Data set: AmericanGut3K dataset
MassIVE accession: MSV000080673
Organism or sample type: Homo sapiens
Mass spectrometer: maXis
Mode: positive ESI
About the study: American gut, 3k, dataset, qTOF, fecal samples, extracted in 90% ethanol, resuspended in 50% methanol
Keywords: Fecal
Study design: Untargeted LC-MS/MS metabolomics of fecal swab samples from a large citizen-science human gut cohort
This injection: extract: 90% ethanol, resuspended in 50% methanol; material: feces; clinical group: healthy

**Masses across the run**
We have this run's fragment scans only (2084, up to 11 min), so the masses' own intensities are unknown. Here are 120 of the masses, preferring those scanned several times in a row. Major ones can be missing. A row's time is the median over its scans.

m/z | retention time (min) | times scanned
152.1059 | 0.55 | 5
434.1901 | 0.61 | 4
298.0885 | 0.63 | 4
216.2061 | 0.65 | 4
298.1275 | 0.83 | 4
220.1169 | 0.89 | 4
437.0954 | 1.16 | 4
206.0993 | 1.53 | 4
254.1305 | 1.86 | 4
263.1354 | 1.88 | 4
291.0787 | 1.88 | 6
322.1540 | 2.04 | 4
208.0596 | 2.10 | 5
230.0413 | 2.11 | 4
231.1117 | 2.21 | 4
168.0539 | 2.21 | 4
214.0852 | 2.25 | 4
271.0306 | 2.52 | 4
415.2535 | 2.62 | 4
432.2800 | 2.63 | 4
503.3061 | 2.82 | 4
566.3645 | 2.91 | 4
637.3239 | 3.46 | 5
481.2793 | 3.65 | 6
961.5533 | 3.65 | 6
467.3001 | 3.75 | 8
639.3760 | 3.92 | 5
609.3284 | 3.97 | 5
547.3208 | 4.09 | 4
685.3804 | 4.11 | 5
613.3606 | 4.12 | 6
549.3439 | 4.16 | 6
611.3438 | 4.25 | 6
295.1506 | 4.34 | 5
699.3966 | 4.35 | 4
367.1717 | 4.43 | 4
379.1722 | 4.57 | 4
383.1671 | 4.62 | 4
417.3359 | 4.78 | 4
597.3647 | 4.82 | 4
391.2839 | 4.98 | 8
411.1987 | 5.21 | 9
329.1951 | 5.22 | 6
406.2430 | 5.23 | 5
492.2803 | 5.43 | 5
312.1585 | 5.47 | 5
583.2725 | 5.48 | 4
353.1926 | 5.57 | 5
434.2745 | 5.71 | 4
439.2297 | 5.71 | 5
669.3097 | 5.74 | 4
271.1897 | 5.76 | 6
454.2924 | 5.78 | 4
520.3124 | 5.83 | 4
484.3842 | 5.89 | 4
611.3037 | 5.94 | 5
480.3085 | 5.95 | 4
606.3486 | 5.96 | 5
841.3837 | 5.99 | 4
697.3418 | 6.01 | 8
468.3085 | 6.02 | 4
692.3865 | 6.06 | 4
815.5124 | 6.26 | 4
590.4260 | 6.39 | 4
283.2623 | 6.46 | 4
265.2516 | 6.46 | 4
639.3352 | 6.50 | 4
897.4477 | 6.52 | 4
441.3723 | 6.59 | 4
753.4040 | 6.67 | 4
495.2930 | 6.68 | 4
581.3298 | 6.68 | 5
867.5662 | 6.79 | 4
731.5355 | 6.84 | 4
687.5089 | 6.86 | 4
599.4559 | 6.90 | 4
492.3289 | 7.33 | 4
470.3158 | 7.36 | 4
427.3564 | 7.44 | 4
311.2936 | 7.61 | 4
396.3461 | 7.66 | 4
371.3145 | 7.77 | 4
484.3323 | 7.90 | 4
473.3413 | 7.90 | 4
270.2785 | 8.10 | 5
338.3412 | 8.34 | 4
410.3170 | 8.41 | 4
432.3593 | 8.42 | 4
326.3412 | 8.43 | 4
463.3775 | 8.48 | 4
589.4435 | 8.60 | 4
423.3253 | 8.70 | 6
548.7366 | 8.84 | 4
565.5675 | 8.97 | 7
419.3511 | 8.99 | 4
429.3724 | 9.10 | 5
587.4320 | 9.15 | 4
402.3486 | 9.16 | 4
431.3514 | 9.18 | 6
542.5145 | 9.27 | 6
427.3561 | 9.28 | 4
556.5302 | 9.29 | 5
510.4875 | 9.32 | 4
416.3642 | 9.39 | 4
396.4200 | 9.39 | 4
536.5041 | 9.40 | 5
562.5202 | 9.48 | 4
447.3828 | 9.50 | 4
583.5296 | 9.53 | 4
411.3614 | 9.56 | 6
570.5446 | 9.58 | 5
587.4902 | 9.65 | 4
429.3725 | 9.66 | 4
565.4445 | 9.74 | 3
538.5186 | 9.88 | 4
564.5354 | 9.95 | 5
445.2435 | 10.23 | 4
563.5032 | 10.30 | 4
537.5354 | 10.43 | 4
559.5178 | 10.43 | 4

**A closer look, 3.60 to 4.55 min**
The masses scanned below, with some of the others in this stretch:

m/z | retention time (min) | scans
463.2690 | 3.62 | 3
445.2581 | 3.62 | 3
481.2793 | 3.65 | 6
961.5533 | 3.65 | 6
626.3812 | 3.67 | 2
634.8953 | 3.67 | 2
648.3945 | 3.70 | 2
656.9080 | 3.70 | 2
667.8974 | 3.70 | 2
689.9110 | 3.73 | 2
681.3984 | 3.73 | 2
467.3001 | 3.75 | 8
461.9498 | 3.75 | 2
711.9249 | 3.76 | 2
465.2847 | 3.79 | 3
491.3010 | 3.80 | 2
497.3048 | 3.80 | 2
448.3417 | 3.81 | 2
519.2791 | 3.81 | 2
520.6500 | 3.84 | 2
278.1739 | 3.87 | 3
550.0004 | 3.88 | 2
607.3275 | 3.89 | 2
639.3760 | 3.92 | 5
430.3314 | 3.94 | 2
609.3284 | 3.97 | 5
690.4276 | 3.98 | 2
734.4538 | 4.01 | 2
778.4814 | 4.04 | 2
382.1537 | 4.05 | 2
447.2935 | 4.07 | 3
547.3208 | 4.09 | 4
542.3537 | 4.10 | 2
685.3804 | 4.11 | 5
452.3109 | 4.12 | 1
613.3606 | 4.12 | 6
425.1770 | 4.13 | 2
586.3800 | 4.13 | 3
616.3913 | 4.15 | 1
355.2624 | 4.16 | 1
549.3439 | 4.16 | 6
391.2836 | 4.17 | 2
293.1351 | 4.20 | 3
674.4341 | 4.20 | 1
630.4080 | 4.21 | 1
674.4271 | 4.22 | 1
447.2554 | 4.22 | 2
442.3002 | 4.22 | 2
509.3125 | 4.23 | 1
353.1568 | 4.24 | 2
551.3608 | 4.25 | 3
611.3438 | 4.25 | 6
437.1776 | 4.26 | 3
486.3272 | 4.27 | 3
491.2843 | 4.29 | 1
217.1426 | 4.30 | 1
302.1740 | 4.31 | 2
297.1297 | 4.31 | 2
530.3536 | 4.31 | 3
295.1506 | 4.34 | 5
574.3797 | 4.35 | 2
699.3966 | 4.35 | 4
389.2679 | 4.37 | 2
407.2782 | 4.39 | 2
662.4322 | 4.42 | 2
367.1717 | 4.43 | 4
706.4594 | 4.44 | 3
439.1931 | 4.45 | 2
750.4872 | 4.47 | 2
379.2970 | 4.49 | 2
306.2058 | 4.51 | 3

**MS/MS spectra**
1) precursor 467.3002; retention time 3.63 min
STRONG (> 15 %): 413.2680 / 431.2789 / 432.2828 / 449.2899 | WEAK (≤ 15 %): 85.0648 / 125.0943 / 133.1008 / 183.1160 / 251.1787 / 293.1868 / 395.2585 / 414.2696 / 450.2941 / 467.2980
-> C26H43O7+; most likely C26H42O7 as [M+H]+. No structure assigned.
Annotated peaks:
- 467.2980 precursor
- 449.2899 C26H41O6+ loss of H2O
- 431.2789 C26H39O5+ loss of 2 H2O
- 413.2680 C26H37O4+ loss of 3 H2O
- 395.2585 C26H35O3+
- 251.1787 C19H23+
- 183.1160 C14H15+
- 133.1008 C10H13+
- 85.0648 C5H9O+

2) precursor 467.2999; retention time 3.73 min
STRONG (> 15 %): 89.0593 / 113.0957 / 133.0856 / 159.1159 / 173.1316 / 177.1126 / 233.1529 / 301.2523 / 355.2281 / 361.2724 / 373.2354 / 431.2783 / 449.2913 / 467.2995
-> Tentative composition C26H43O7+. This scan alone may not settle the call.
Annotated peaks:
- 467.2995 precursor
- 431.2783 C26H39O5+ loss of 2 H2O
- 373.2354 C23H33O4+
- 361.2724 C23H37O3+
- 301.2523 C21H33O+
- 233.1529 C15H21O2+
- 173.1316 C13H17+
- 159.1159 C12H15+
- 113.0957 C7H13O+

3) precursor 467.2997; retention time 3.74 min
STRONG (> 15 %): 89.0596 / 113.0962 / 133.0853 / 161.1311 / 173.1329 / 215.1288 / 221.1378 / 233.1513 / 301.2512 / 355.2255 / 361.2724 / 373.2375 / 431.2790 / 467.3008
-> Tentative composition C26H43O7+.
Annotated peaks:
- 467.3008 precursor
- 431.2790 C26H39O5+ loss of 2 H2O
- 373.2375 C23H33O4+
- 361.2724 C23H37O3+
- 355.2255 C23H31O3+
- 301.2512 C21H33O+
- 233.1513 C15H21O2+
- 173.1329 C13H17+
- 161.1311 C12H17+
- 113.0962 C7H13O+

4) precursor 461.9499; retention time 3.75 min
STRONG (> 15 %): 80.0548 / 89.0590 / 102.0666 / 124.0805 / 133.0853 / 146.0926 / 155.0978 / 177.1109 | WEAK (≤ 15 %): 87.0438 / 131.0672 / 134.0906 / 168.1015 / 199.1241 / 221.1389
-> Small ions: 89.0590 C4H9O2+, 87.0438 C4H7O2+. Formula: undetermined. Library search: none.

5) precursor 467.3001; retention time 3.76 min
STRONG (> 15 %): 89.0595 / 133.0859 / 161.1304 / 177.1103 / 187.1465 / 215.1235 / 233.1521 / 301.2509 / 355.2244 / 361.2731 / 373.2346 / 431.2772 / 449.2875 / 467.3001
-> Tentative composition C26H43O7+. This scan alone may not settle the call.
Annotated peaks:
- 467.3001 precursor
- 449.2875 C26H41O6+ loss of H2O
- 431.2772 C26H39O5+ loss of 2 H2O
- 373.2346 C23H33O4+
- 361.2731 C23H37O3+
- 355.2244 C23H31O3+
- 301.2509 C21H33O+
- 233.1521 C15H21O2+
- 187.1465 C14H19+

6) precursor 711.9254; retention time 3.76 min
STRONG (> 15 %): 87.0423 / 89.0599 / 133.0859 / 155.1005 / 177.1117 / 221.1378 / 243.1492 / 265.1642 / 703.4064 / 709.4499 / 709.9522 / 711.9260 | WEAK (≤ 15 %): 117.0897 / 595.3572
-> Small ions: 133.0859 C6H13O3+, 89.0599 C4H9O2+. Formula: undetermined. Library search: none.

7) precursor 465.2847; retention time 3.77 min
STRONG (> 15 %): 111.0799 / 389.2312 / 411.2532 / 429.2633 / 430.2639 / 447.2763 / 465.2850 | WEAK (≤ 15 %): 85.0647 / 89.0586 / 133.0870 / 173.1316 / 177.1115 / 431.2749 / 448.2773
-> Tentative composition C26H41O7+.
Annotated peaks:
- 465.2850 precursor
- 429.2633 C26H37O5+ loss of 2 H2O
- 411.2532 C26H35O4+ loss of 3 H2O
- 389.2312 C23H33O5+ loss of C3H8O2
- 173.1316 C13H17+
- 111.0799 C7H11O+
- 85.0647 C5H9O+

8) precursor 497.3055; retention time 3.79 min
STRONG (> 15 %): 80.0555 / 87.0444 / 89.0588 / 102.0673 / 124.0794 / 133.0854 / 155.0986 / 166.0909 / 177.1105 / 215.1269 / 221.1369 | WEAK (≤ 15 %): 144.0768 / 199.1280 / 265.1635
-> Small ions: 89.0588 C4H9O2+, 87.0444 C4H7O2+. Formula: undetermined. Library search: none.

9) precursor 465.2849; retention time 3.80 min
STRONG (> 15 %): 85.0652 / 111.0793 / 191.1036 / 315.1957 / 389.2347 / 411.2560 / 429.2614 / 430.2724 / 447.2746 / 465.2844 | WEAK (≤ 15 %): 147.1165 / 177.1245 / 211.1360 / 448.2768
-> Tentative composition C26H41O7+.
Annotated peaks:
- 465.2844 precursor
- 447.2746 C26H39O6+ loss of H2O
- 430.2724 C26H38O5+•
- 429.2614 C26H37O5+ loss of 2 H2O
- 315.1957 C20H27O3+
- 147.1165 C11H15+
- 111.0793 C7H11O+
- 85.0652 C5H9O+

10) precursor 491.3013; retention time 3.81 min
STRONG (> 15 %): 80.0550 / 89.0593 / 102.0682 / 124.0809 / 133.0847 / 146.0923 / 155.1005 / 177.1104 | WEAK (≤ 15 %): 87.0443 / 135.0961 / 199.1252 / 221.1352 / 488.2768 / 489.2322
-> Tentative composition C28H43O7+. This scan alone may not settle the call.
Annotated peaks:
- 87.0443 C4H7O2+

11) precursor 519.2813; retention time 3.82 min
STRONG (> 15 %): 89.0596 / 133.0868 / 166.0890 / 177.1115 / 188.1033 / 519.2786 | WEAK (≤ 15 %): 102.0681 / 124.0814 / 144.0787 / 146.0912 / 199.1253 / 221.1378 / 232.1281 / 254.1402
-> C25H43O11+; most likely C25H42O11 as [M+H]+. No structure assigned. This scan alone may not settle the call.
Annotated peaks:
- 519.2786 precursor
- 221.1378 C10H21O5+
- 177.1115 C8H17O4+
- 89.0596 C4H9O2+
Candidates for C25H42O11 [M+H]+, with the chance of each:
- O=Cc1ccc(OCCOCCOCCOCCOCCOCCOCCOCCOCCO)cc1 (17%)
- something else (83%)

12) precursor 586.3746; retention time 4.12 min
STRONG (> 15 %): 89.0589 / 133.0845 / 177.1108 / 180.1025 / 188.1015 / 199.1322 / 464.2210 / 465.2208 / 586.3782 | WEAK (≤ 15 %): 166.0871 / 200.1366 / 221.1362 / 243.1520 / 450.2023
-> Tentative composition C27H56NO12+. This scan alone may not settle the call.
Annotated peaks:
- 586.3782 precursor
- 221.1362 C10H21O5+
- 199.1322 C11H19O3+
- 177.1108 C8H17O4+
- 133.0845 C6H13O3+
- 89.0589 C4H9O2+

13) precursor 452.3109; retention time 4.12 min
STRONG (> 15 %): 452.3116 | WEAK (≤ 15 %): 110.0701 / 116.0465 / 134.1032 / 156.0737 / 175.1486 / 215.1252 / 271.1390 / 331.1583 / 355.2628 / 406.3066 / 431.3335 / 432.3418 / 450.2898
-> Tentative composition C27H43NNaO3+. This ion alone may not settle the call.

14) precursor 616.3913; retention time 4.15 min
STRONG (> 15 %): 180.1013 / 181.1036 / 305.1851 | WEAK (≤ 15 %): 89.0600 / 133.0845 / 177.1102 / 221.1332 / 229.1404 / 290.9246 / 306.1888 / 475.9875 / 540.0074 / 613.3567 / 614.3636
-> Tentative composition C28H58NO13+. This scan alone may not settle the call.
Annotated peaks:
- 180.1013 C10H14NO2+
- 177.1102 C8H17O4+
- 133.0845 C6H13O3+

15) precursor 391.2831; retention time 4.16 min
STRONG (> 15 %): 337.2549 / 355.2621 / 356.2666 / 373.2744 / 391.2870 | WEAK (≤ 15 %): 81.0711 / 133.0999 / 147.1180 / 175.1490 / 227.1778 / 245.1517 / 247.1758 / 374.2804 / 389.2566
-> [M+H-H2O]+ of C24H40O5; probably cholic acid, CC(CCC(=O)O)C1CCC2C3C(O)CC4CC(O)CCC4(C)C3CC(O)C12C or a near isomer. Likely class: Steroids and steroid derivatives.
Annotated peaks:
- 391.2870 precursor
- 373.2744 C24H37O3+ loss of H2O
- 355.2621 C24H35O2+ loss of 2 H2O
- 245.1517 C16H21O2+
- 227.1778 C17H23+
- 133.0999 C10H13+
Candidates, with the chance of each:
- cholic acid, CC(CCC(=O)O)C1CCC2C3C(O)CC4CC(O)CCC4(C)C3CC(O)C12C as [M+H-H2O]+ (34%)
- CC(CCC(=O)O)C1CCC2C3CCC4CC(O)CCC4(C)C34OC4CC12C as [M+H]+ (4%)
- 3beta-Hydroxy-11-oxo-5beta-cholan-24-oic Acid, CC(CCC(=O)O)C1CCC2C3CCC4CC(O)CCC4(C)C3C(=O)CC12C as [M+H]+ (4%)
- CC(CCC(=O)O)C1CCC2C3C(O)CC4CC(O)CCC4(C)C3C(O)CC12C as [M+H-H2O]+ (4%)
- 3alpha,12alpha,15alpha-Trihydroxy-5beta-cholan-24-oic Acid, CC(CCC(=O)O)C1CC(O)C2C3CCC4CC(O)CCC4(C)C3CC(O)C12C as [M+H-H2O]+ (4%)
- something else (50%)

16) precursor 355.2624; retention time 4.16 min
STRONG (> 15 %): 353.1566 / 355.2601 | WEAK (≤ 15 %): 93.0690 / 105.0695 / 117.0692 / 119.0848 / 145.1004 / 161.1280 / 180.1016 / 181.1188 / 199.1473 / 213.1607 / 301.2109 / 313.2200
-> Tentative composition C24H35O2+. Possibly formed in the source.

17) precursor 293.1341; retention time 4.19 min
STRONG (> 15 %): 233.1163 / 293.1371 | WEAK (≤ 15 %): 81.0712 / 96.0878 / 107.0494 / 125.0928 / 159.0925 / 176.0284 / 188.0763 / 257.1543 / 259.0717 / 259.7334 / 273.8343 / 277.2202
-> Formula: undetermined. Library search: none.

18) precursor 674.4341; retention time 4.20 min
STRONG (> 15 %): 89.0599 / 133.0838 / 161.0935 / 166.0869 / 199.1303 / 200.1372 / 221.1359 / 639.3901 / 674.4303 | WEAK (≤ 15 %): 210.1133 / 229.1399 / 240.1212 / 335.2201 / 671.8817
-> Tentative composition C31H64NO14+. This scan alone may not settle the call. Much of the strong signal is not assigned to this ion.

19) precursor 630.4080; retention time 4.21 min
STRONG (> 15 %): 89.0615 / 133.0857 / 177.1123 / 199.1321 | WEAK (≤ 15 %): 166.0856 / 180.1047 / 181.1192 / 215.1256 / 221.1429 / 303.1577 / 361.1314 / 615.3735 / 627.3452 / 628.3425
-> C29H60NO13+; most likely C29H56O13 as [M+NH4]+. No structure assigned. This scan alone may not settle the call.
Annotated peaks:
- 361.1314 C12H25O12+
- 303.1577 C18H23O4+
- 215.1256 C11H19O4+
- 199.1321 C11H19O3+
- 177.1123 C8H17O4+
- 166.0856 C9H12NO2+
- 133.0857 C6H13O3+

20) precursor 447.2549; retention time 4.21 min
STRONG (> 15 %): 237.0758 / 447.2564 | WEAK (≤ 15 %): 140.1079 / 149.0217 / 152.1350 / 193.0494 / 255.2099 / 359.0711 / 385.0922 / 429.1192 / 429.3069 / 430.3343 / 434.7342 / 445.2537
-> Composition C20H40NaO9+; not identified further. This ion alone may not settle the call.

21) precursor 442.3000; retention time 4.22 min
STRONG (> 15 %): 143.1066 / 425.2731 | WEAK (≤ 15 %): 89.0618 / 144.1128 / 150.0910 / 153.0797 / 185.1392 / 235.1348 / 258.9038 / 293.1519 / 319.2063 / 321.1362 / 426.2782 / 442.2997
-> [M+NH4]+ of C20H40O9, probably CCCCCC(=O)OCCOCCOCCOCCOCCOCCOCCO. Likely class: Fatty Acyls.
Annotated peaks:
- 442.2997 precursor
- 425.2731 C20H41O9+ loss of NH3
- 143.1066 C8H15O2+ (*CCOC(=O)CCCCC)
Candidates for C20H40O9 [M+NH4]+, with the chance of each:
- CCCCCC(=O)OCCOCCOCCOCCOCCOCCOCCO (70%)
- something else (30%)

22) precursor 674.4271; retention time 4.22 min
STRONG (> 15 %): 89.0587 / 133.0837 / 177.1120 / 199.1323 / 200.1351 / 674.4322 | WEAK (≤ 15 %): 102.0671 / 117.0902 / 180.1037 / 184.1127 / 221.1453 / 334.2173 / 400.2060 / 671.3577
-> Tentative composition C31H64NO14+. This scan alone may not settle the call.
Annotated peaks:
- 674.4322 precursor
- 334.2173 C23H28NO+
- 199.1323 C11H19O3+
- 177.1120 C8H17O4+
- 117.0902 C6H13O2+
- 89.0587 C4H9O2+

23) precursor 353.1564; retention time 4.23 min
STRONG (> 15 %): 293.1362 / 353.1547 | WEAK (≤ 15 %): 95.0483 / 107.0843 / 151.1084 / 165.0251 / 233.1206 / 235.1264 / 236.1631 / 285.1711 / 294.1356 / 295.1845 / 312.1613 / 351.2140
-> Tentative composition C16H26NaO7+.

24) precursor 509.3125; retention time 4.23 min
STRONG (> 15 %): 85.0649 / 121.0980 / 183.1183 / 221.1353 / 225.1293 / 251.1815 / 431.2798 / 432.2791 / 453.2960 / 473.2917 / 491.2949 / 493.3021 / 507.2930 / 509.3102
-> Neutral losses: 2 H2O to 473.2917. Small ions: 85.0649 C5H9O+. Formula: undetermined. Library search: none.

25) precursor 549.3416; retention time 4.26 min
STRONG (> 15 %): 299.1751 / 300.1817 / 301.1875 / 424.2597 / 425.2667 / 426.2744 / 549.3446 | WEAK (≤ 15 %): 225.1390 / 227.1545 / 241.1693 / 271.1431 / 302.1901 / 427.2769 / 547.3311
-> Tentative composition C32H45N4O4+. This scan alone may not settle the call.
Annotated peaks:
- 549.3446 precursor
- 425.2667 C27H37O4+
- 300.1817 C18H24N2O2+•
- 299.1751 C18H23N2O2+
- 271.1431 C16H19N2O2+
- 225.1390 C15H17N2+

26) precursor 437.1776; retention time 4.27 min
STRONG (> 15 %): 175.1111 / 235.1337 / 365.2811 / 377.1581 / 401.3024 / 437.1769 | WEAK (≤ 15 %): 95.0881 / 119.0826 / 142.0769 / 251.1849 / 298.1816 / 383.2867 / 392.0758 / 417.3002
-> Tentative composition C20H30NaO9+.

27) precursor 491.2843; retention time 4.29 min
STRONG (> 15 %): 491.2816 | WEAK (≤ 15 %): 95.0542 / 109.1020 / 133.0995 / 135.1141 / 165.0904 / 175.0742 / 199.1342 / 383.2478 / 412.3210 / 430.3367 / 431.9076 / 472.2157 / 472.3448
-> Tentative composition C22H44NaO10+. This ion alone may not settle the call.

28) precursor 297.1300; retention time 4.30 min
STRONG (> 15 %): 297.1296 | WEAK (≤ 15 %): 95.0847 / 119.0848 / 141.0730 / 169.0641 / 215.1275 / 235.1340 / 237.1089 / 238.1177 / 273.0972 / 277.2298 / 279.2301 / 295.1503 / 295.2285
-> Tentative composition C13H22NaO6+.
Annotated peaks:
- 297.1296 precursor
- 237.1089 C11H18NaO4+ loss of C2H4O2
- 215.1275 C11H19O4+ loss of C2H3NaO2
- 169.0641 C12H9O+
- 119.0848 C9H11+
- 95.0847 C7H11+
Candidates for C13H22O6 [M+Na]+, with the chance of each:
- 4,7-diacetyloxyheptyl acetate, CC(=O)OCCCC(CCCOC(C)=O)OC(C)=O (11%)
- ethyl (2R,3S)-2,3-diacetyloxyheptanoate, CCCCC(OC(C)=O)C(OC(C)=O)C(=O)OCC (6%)
- something else (83%)

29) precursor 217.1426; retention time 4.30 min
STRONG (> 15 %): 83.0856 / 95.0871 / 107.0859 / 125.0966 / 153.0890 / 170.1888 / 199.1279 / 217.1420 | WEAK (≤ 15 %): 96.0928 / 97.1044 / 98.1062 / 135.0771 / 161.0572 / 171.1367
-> C11H21O4+; most likely C11H20O4 as [M+H]+. No structure assigned.
Annotated peaks:
- 217.1420 precursor
- 171.1367 C10H19O2+ loss of CH2O2
- 125.0966 C8H13O+ loss of C3H8O3
- 107.0859 C8H11+
- 83.0856 C6H11+
Candidates for C11H20O4 [M+H]+, with the chance of each:
- azelaic acid monoethyl ester, CCOC(=O)CCCCCCCC(=O)O (11%)
- something else (89%)

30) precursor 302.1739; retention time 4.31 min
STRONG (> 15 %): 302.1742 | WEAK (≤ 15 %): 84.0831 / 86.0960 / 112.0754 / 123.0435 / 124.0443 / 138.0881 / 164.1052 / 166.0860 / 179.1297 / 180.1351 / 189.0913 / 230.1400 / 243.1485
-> C18H24NO3+; most likely C18H23NO3 as [M+H]+. No structure assigned.
Annotated peaks:
- 302.1742 precursor
- 189.0913 C12H13O2+
- 179.1297 C11H17NO+•
- 166.0860 C9H12NO2+
- 164.1052 C10H14NO+
- 123.0435 C7H7O2+
- 112.0754 C6H10NO+
- 86.0960 C5H12N+
Candidates for C18H23NO3 [M+H]+, with the chance of each:
- O=C(C=CC=CCCc1ccc(O)c(O)c1)N1CCCCC1 (in silico) (19%)
- something else (81%)

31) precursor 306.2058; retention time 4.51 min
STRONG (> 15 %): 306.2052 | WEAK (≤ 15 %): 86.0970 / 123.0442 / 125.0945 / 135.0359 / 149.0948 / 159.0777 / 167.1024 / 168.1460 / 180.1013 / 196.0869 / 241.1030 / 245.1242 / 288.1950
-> Composition C18H28NO3+; not identified further.
Annotated peaks:
- 306.2052 precursor
- 288.1950 C18H26NO2+ loss of H2O
- 180.1013 C10H14NO2+
- 149.0948 C10H13O+
- 125.0945 C8H13O+
- 123.0442 C7H7O2+
- 86.0970 C5H12N+
Candidates for C18H24O3 [M+NH4]+, with the chance of each:
- 2-hydroxy-17beta-estradiol, CC12CCC3c4cc(O)c(O)cc4CCC3C1CCC2O (7%)
- 4-hydroxy-17beta-estradiol, CC12CCC3c4ccc(O)c(O)c4CCC3C1CCC2O (3%)
- something else (90%)

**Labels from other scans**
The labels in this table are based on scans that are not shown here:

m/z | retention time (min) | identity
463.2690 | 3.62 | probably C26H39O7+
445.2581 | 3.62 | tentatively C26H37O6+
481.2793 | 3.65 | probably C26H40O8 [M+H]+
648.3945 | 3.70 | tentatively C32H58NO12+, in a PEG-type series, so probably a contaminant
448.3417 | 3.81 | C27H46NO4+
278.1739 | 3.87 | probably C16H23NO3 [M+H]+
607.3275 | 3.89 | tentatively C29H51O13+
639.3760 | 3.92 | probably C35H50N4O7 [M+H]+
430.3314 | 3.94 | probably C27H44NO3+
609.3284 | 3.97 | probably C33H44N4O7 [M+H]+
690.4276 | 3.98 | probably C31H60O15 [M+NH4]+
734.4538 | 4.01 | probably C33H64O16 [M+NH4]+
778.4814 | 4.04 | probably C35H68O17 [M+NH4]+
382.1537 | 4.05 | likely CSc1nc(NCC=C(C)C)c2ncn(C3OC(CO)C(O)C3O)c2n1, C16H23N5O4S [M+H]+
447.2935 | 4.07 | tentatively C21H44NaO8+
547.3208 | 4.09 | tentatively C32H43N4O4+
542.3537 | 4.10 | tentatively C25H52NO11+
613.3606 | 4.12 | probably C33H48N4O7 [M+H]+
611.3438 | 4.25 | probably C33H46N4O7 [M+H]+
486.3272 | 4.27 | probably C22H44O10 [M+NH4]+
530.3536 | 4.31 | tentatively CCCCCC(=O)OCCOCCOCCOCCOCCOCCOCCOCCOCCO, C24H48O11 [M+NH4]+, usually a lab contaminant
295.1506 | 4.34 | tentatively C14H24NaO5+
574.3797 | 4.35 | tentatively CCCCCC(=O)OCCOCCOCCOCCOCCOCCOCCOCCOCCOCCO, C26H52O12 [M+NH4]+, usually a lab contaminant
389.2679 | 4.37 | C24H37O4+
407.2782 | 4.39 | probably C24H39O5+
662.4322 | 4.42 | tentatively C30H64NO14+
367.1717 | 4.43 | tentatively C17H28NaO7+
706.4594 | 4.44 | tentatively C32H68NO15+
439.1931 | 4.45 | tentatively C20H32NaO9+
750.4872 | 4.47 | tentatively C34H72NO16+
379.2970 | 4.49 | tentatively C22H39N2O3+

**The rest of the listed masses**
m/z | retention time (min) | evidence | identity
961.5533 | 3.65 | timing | probably [2M+H]+ of the molecule that gives 481.2793 (C26H40O8)
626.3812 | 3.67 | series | probably an ethoxylated polymer, in a series with steps of C2H4O
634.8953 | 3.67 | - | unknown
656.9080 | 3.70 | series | probably an ethoxylated polymer, in a series with steps of C2H4O
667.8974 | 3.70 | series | probably an ethoxylated polymer, in a series with steps of C2H4O
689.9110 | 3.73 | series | probably an ethoxylated polymer, in a series with steps of C2H4O
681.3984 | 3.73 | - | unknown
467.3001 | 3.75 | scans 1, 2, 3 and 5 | probably C26H42O7 [M+H]+
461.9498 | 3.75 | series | probably an ethoxylated polymer, in a series with steps of C2H4O
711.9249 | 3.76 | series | probably an ethoxylated polymer, in a series with steps of C2H4O
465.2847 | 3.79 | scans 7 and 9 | tentatively C26H41O7+
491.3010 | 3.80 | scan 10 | tentatively C28H43O7+, in a PEG-type series, so probably a contaminant
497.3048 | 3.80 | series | probably an ethoxylated polymer, in a series with steps of C2H4O
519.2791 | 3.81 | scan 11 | probably C25H42O11 [M+H]+
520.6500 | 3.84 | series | probably an ethoxylated polymer, in a series with steps of C2H4O
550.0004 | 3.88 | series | probably an ethoxylated polymer, in a series with steps of C2H4O
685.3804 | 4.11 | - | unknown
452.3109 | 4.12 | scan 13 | tentatively C27H43NNaO3+
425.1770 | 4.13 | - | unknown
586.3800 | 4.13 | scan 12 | tentatively C27H56NO12+
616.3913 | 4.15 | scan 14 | tentatively C28H58NO13+
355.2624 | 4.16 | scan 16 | tentatively C24H35O2+
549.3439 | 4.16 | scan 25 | tentatively C32H45N4O4+
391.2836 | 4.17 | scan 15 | likely cholic acid or an isomer, C24H40O5 [M+H-H2O]+
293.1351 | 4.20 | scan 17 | unknown
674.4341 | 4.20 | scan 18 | tentatively C31H64NO14+ (the spectrum may be mixed)
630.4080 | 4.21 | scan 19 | probably C29H56O13 [M+NH4]+
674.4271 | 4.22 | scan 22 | tentatively C31H64NO14+
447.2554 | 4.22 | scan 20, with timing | probably [M+Na]+ of the molecule that gives 442.3002 (likely CCCCCC(=O)OCCOCCOCCOCCOCCOCCOCCO), usually a lab contaminant
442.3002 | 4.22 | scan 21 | likely CCCCCC(=O)OCCOCCOCCOCCOCCOCCOCCO, C20H40O9 [M+NH4]+, usually a lab contaminant
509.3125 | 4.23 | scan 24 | unknown
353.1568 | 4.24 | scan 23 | tentatively C16H26NaO7+
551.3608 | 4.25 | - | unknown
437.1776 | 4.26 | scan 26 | tentatively C20H30NaO9+
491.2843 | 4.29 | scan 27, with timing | probably [M+Na]+ of the molecule that gives 486.3272 (C22H44O10)
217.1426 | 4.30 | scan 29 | probably C11H20O4 [M+H]+
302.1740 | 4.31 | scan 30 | probably C18H23NO3 [M+H]+
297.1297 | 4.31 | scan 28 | tentatively C13H22NaO6+
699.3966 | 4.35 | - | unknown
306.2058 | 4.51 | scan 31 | C18H28NO3+

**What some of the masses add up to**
- At 3.65 min, 2 masses probably come from one molecule, C26H40O8: 481.2793 [M+H]+ and 961.5533 [2M+H]+.
- At 4.22 min, 2 masses probably come from one molecule, likely CCCCCC(=O)OCCOCCOCCOCCOCCOCCOCCO (C20H40O9), usually a lab contaminant: 442.3002 [M+NH4]+ and 447.2554 [M+Na]+.
- At 4.27 min, 2 masses probably come from one molecule, C22H44O10: 486.3272 [M+NH4]+ and 491.2843 [M+Na]+.